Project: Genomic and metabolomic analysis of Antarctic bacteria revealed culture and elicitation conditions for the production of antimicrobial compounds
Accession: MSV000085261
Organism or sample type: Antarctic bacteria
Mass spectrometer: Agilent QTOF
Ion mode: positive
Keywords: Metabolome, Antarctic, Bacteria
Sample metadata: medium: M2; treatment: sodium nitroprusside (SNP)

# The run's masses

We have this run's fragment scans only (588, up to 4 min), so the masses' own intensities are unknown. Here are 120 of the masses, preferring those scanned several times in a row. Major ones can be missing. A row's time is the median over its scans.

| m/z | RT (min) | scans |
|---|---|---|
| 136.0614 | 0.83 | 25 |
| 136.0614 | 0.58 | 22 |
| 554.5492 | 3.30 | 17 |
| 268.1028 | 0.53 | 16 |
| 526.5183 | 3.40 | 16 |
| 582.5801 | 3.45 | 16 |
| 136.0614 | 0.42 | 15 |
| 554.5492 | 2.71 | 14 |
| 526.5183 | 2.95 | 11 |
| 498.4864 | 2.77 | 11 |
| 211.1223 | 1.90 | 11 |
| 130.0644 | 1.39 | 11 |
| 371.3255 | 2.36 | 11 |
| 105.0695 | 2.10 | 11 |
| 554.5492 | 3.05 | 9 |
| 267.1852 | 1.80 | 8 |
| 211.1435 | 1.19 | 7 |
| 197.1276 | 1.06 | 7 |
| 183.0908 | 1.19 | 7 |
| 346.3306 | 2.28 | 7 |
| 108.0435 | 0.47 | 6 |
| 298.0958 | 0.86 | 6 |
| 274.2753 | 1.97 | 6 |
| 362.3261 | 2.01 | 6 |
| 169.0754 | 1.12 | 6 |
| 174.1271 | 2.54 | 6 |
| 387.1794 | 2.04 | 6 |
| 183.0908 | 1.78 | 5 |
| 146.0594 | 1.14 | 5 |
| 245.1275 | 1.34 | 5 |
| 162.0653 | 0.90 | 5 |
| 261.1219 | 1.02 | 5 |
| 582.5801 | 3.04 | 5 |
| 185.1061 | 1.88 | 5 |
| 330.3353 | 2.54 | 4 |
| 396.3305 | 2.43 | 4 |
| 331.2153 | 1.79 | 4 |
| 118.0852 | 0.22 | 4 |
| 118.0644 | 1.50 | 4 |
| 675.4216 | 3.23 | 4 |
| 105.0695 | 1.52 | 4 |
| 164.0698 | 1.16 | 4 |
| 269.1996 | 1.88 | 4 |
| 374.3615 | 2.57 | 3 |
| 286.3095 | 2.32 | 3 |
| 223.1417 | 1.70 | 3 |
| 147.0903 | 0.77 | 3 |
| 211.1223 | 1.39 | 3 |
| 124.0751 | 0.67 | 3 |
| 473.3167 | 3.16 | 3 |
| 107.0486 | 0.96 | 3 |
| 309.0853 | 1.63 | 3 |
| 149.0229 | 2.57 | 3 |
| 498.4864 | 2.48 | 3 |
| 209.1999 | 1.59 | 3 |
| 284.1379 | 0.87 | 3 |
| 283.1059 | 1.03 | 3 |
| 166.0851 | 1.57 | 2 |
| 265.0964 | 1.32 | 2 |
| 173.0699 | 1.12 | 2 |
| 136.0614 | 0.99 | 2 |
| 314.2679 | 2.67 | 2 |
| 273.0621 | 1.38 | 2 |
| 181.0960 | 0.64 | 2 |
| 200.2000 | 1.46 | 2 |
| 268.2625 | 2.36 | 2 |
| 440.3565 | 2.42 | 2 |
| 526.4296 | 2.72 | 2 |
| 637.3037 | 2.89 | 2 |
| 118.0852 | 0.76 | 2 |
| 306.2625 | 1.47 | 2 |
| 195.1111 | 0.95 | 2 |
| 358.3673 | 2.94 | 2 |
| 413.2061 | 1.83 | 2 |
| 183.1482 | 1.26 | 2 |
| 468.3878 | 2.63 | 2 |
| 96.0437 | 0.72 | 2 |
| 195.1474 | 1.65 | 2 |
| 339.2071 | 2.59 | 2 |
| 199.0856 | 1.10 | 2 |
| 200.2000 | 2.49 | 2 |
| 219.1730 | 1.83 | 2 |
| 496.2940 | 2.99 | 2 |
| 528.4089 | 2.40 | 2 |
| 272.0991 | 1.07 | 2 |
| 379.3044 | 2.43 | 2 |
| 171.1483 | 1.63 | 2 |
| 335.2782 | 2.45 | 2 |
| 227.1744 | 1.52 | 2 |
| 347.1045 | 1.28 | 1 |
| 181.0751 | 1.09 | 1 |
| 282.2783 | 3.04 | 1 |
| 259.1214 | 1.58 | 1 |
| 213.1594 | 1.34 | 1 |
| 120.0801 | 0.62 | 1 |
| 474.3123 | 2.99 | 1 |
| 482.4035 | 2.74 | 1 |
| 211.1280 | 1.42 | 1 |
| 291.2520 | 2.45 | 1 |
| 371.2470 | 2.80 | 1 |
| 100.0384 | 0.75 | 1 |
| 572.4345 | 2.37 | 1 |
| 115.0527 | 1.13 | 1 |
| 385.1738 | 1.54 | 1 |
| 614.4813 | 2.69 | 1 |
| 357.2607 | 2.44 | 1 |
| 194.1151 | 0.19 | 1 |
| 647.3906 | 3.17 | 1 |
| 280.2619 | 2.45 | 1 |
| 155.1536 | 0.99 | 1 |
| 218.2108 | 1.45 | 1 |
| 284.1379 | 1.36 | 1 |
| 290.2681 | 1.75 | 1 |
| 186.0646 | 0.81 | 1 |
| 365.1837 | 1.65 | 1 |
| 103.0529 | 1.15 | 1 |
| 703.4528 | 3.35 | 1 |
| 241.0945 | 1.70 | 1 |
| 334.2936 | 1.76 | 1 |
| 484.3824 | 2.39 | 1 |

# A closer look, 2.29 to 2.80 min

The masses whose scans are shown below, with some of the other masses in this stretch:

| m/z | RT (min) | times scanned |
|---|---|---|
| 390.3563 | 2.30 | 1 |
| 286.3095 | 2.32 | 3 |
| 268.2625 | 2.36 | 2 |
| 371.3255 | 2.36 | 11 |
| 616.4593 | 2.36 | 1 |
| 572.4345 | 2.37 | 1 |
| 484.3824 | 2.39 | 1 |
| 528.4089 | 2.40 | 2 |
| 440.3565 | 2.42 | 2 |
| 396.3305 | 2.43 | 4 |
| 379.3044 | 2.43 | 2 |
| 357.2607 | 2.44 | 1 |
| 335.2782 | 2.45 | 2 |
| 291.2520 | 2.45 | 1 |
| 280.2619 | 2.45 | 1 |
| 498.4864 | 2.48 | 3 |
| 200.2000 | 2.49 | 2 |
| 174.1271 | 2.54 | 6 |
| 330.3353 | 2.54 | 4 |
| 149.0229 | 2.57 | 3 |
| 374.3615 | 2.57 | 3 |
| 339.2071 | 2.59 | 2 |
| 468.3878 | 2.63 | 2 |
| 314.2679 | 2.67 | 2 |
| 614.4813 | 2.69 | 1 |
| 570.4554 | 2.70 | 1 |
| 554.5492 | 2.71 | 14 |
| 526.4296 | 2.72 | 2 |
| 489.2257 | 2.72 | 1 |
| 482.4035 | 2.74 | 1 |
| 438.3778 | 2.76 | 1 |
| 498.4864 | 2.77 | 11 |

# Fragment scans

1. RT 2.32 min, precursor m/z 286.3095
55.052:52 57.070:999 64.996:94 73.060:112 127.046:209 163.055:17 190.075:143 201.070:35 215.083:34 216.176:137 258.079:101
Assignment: Best ion formula, uncertain: C18H40NO+. A better scan would help confirm this.
Peaks:
57.070 C4H9+
55.052 C4H7+

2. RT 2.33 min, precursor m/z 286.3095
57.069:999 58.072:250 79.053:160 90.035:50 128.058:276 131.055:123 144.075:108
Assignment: Best ion formula, uncertain: C18H40NO+. A better scan would help confirm this.
Peaks:
57.069 C4H9+

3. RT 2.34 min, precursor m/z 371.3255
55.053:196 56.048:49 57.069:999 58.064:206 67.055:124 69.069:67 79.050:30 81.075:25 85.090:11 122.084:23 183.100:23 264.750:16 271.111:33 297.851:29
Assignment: Ion formula C21H43N2O3+; adduct and structure open.
Peaks:
69.069 C5H9+
67.055 C5H7+
58.064 C3H8N+
57.069 C4H9+
56.048 C3H6N+
55.053 C4H7+

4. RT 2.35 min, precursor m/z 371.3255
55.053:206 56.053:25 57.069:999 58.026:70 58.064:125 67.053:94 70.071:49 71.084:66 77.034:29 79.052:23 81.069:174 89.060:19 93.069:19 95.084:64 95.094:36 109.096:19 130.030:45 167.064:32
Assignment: Ion formula C21H43N2O3+; adduct and structure open.
Peaks:
95.084 C7H11+
81.069 C6H9+
71.084 C5H11+
67.053 C5H7+
58.064 C3H8N+
57.069 C4H9+
55.053 C4H7+

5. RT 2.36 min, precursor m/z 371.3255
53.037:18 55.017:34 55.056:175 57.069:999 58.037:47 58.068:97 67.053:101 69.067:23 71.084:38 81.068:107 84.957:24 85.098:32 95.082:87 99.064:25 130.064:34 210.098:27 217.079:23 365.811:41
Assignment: Ion formula C21H43N2O3+; adduct and structure open.
Peaks:
81.068 C6H9+
67.053 C5H7+
57.069 C4H9+

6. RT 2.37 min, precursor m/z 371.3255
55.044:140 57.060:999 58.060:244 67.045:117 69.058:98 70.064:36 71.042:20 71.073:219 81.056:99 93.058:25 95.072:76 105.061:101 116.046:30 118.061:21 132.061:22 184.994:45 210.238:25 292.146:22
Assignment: Ion formula C21H43N2O3+; adduct and structure open. A better scan would help confirm this. Much of the strong signal is not assigned to this ion.

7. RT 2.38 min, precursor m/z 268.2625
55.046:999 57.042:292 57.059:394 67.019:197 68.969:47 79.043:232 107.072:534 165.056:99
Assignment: Ion formula C17H34NO+; adduct and structure open. A better scan would help confirm this. Much of the strong signal is not assigned to this ion.

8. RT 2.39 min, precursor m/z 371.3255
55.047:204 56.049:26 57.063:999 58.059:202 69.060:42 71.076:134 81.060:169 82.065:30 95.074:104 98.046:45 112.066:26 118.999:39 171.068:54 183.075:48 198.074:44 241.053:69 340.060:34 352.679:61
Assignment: Ion formula C21H43N2O3+; adduct and structure open. A better scan would help confirm this. Much of the strong signal is not assigned to this ion.

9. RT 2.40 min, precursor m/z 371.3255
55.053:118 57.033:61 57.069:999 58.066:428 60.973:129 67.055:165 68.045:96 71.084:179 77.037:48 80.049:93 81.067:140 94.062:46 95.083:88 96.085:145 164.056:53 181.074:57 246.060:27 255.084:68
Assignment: Ion formula C21H43N2O3+; adduct and structure open.
Peaks:
80.049 C5H6N+
77.037 C6H5+
71.084 C5H11+
67.055 C5H7+
58.066 C3H8N+
57.069 C4H9+
57.033 C3H5O+
55.053 C4H7+

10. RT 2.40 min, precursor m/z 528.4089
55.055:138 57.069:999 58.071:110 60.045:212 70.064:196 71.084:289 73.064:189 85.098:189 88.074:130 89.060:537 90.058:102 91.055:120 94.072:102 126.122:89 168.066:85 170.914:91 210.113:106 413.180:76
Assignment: Ion formula C26H58NO9+; adduct and structure open. Likely class: Organooxygen compounds.
Peaks:
210.113 C11H16NO3+
168.066 C8H10NO3+
91.055 C7H7+
89.060 C4H9O2+
73.064 C4H9O+
71.084 C5H11+
57.069 C4H9+
55.055 C4H7+

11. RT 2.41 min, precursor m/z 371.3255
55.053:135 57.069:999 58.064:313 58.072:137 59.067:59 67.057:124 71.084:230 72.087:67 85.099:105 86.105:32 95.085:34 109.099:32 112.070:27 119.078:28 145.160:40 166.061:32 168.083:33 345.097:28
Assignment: Ion formula C21H43N2O3+; adduct and structure open.
Peaks:
71.084 C5H11+
58.064 C3H8N+
57.069 C4H9+
55.053 C4H7+

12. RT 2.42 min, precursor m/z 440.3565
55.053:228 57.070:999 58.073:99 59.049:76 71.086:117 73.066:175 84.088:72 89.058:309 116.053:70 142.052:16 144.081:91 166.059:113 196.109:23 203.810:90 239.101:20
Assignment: Ion C22H50NO7+, likely [M+NH4]+ of C22H46O7; structure open.
Peaks:
73.066 C4H9O+
71.086 C5H11+
59.049 C3H7O+
57.070 C4H9+
55.053 C4H7+
Possible structures for C22H46O7 [M+NH4]+ (probability):
CCCCCCCCCCOCCOCCOCCOCCOCCOCCO: 0.50
something else: 0.50

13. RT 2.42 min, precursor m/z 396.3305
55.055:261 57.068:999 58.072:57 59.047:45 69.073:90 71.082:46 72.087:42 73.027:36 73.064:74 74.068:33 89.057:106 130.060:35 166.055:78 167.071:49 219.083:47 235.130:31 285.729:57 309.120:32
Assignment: Best ion formula, uncertain: C20H46NO6+.
Peaks:
73.064 C4H9O+
59.047 C3H7O+
57.068 C4H9+
55.055 C4H7+
Possible structures for C20H42O6 [M+NH4]+ (probability):
2-[2-[2-[2-(2-decoxyethoxy)ethoxy]ethoxy]ethoxy]ethanol, CCCCCCCCCCOCCOCCOCCOCCOCCO: 0.16
CCCCC(CC)CCCOCCOCCOCCOCCOCCO: 0.06
CCCCCCC(C)CCOCCOCCOCCOCCOCCO: 0.04
something else: 0.74

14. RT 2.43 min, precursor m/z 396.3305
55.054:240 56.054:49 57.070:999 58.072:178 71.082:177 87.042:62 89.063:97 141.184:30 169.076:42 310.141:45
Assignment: Ion C20H46NO6+, likely [M+NH4]+ of C20H42O6; structure open. A better scan would help confirm this.
Peaks:
87.042 C4H7O2+
57.070 C4H9+
55.054 C4H7+
Possible structures for C20H42O6 [M+NH4]+ (probability):
2-[2-[2-[2-(2-decoxyethoxy)ethoxy]ethoxy]ethoxy]ethanol, CCCCCCCCCCOCCOCCOCCOCCOCCO: 0.27
2-[2-[12-[2-(2-hydroxyethoxy)ethoxy]dodecoxy]ethoxy]ethanol, OCCOCCOCCCCCCCCCCCCOCCOCCO: 0.06
something else: 0.67

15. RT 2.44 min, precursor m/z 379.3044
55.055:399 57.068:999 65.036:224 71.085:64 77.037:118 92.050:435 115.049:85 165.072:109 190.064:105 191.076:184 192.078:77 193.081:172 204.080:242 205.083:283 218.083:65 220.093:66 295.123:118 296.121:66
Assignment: Best ion formula, uncertain: C20H43O6+. This ion alone may not settle the call.

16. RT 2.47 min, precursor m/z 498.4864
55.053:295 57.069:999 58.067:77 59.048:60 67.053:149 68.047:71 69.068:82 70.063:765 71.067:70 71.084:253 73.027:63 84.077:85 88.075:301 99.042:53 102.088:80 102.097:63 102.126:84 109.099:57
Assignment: Ion formula C31H64NO3+; adduct and structure open.
Peaks:
73.027 C3H5O2+
71.084 C5H11+
69.068 C5H9+
67.053 C5H7+
59.048 C3H7O+
57.069 C4H9+
55.053 C4H7+

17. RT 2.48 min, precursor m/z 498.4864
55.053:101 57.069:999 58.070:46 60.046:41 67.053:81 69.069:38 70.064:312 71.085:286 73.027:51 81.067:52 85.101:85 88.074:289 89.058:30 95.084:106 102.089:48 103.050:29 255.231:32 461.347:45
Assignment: Ion formula C31H64NO3+; adduct and structure open.
Peaks:
95.084 C7H11+
85.101 C6H13+
73.027 C3H5O2+
71.085 C5H11+
67.053 C5H7+
57.069 C4H9+
55.053 C4H7+

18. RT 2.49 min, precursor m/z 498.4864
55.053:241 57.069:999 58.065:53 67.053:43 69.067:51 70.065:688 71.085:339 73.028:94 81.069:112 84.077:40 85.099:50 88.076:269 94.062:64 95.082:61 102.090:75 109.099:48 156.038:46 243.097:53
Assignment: Ion formula C31H64NO3+; adduct and structure open.
Peaks:
109.099 C8H13+
81.069 C6H9+
73.028 C3H5O2+
71.085 C5H11+
67.053 C5H7+
57.069 C4H9+
55.053 C4H7+

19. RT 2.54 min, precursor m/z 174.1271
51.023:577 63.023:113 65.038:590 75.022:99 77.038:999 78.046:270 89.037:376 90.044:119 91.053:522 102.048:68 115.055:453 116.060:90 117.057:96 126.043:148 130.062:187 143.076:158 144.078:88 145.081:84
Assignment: Ion formula C12H16N+; adduct and structure open.
Peaks:
115.055 C9H7+ loss of C3H9N
91.053 C7H7+ loss of C5H9N
89.037 C7H5+ loss of C5H11N
77.038 C6H5+ loss of C6H11N
65.038 C5H5+
63.023 C5H3+
51.023 C4H3+

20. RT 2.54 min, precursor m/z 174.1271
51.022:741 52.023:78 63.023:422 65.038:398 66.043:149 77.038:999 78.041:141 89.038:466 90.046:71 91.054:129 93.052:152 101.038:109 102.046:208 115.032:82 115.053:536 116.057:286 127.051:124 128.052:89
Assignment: Ion formula C12H16N+; adduct and structure open.
Peaks:
115.053 C9H7+ loss of C3H9N
101.038 C8H5+ loss of C4H11N
91.054 C7H7+ loss of C5H9N
89.038 C7H5+ loss of C5H11N
77.038 C6H5+ loss of C6H11N
65.038 C5H5+
63.023 C5H3+
51.022 C4H3+

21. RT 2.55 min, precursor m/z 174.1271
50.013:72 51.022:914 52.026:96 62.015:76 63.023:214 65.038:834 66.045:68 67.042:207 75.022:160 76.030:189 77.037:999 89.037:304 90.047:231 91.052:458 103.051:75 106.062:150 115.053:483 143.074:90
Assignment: Ion formula C12H16N+; adduct and structure open.
Peaks:
115.053 C9H7+ loss of C3H9N
89.037 C7H5+ loss of C5H11N
77.037 C6H5+ loss of C6H11N
65.038 C5H5+
63.023 C5H3+
51.022 C4H3+

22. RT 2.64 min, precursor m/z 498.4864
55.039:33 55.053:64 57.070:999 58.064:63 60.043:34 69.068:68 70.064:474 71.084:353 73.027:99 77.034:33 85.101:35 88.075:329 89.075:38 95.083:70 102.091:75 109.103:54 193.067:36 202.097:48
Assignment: Ion formula C31H64NO3+; adduct and structure open.
Peaks:
73.027 C3H5O2+
71.084 C5H11+
69.068 C5H9+
57.070 C4H9+
55.053 C4H7+

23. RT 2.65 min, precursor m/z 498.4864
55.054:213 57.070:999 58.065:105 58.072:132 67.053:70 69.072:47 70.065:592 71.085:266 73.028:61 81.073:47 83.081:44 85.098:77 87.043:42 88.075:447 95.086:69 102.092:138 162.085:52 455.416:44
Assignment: Ion formula C31H64NO3+; adduct and structure open.
Peaks:
95.086 C7H11+
87.043 C4H7O2+
73.028 C3H5O2+
71.085 C5H11+
67.053 C5H7+
57.070 C4H9+
55.054 C4H7+

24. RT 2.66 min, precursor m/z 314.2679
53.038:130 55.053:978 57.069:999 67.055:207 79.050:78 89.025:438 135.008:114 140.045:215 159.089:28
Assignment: Ion formula C18H36NO3+; adduct and structure open.
Peaks:
89.025 C3H5O3+
67.055 C5H7+
57.069 C4H9+
55.053 C4H7+
53.038 C4H5+

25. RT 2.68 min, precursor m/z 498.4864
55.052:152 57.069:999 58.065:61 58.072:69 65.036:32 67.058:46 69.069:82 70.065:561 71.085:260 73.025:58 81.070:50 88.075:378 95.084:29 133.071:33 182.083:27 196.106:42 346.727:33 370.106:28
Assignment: Ion formula C31H64NO3+; adduct and structure open.
Peaks:
81.070 C6H9+
71.085 C5H11+
69.069 C5H9+
57.069 C4H9+
55.052 C4H7+

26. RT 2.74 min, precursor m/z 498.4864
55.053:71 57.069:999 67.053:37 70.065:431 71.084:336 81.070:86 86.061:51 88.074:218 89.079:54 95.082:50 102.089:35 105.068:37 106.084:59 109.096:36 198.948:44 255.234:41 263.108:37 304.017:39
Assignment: Ion formula C31H64NO3+; adduct and structure open.
Peaks:
81.070 C6H9+
71.084 C5H11+
57.069 C4H9+
55.053 C4H7+

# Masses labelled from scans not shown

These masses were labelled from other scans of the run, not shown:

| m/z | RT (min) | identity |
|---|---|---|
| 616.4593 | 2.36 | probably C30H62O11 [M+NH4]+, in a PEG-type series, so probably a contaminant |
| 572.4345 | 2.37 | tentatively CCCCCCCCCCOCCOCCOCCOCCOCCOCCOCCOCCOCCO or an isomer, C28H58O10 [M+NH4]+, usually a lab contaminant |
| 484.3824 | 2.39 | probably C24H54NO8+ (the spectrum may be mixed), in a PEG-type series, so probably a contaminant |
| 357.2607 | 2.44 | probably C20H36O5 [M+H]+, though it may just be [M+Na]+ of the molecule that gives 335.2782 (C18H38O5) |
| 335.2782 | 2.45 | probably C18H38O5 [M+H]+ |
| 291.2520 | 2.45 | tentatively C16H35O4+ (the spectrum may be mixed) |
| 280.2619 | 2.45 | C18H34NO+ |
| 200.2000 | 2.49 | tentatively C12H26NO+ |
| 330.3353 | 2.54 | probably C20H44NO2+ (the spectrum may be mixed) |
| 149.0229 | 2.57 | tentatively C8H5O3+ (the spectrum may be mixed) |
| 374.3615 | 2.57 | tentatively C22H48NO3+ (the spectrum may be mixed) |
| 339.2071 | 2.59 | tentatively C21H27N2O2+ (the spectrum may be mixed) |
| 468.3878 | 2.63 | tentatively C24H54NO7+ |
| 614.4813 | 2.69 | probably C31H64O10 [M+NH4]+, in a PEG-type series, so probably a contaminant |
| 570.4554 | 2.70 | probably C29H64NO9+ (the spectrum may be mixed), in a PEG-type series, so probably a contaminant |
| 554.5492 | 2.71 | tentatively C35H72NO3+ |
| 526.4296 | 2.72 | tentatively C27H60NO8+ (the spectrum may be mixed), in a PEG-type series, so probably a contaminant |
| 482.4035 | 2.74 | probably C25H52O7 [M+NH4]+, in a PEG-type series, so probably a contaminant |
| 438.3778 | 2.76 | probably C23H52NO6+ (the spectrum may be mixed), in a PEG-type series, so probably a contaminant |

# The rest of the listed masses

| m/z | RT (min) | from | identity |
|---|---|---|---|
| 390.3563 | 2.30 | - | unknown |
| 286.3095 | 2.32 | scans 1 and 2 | tentatively C18H40NO+ |
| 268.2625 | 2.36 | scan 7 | probably C17H34NO+ (the spectrum may be mixed) |
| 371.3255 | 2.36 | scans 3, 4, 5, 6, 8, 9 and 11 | C21H43N2O3+ |
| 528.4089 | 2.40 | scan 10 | C26H58NO9+, in a PEG-type series, so probably a contaminant |
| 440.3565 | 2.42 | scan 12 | probably C22H46O7 [M+NH4]+, in a PEG-type series, so probably a contaminant |
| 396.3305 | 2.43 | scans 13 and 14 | probably C20H42O6 [M+NH4]+, in a PEG-type series, so probably a contaminant |
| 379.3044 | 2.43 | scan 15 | tentatively C20H43O6+ |
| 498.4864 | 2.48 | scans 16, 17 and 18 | C31H64NO3+ |
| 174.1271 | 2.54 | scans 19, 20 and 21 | C12H16N+ |
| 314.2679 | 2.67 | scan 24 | C18H36NO3+ |
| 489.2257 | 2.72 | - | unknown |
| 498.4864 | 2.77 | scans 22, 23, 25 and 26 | C31H64NO3+ |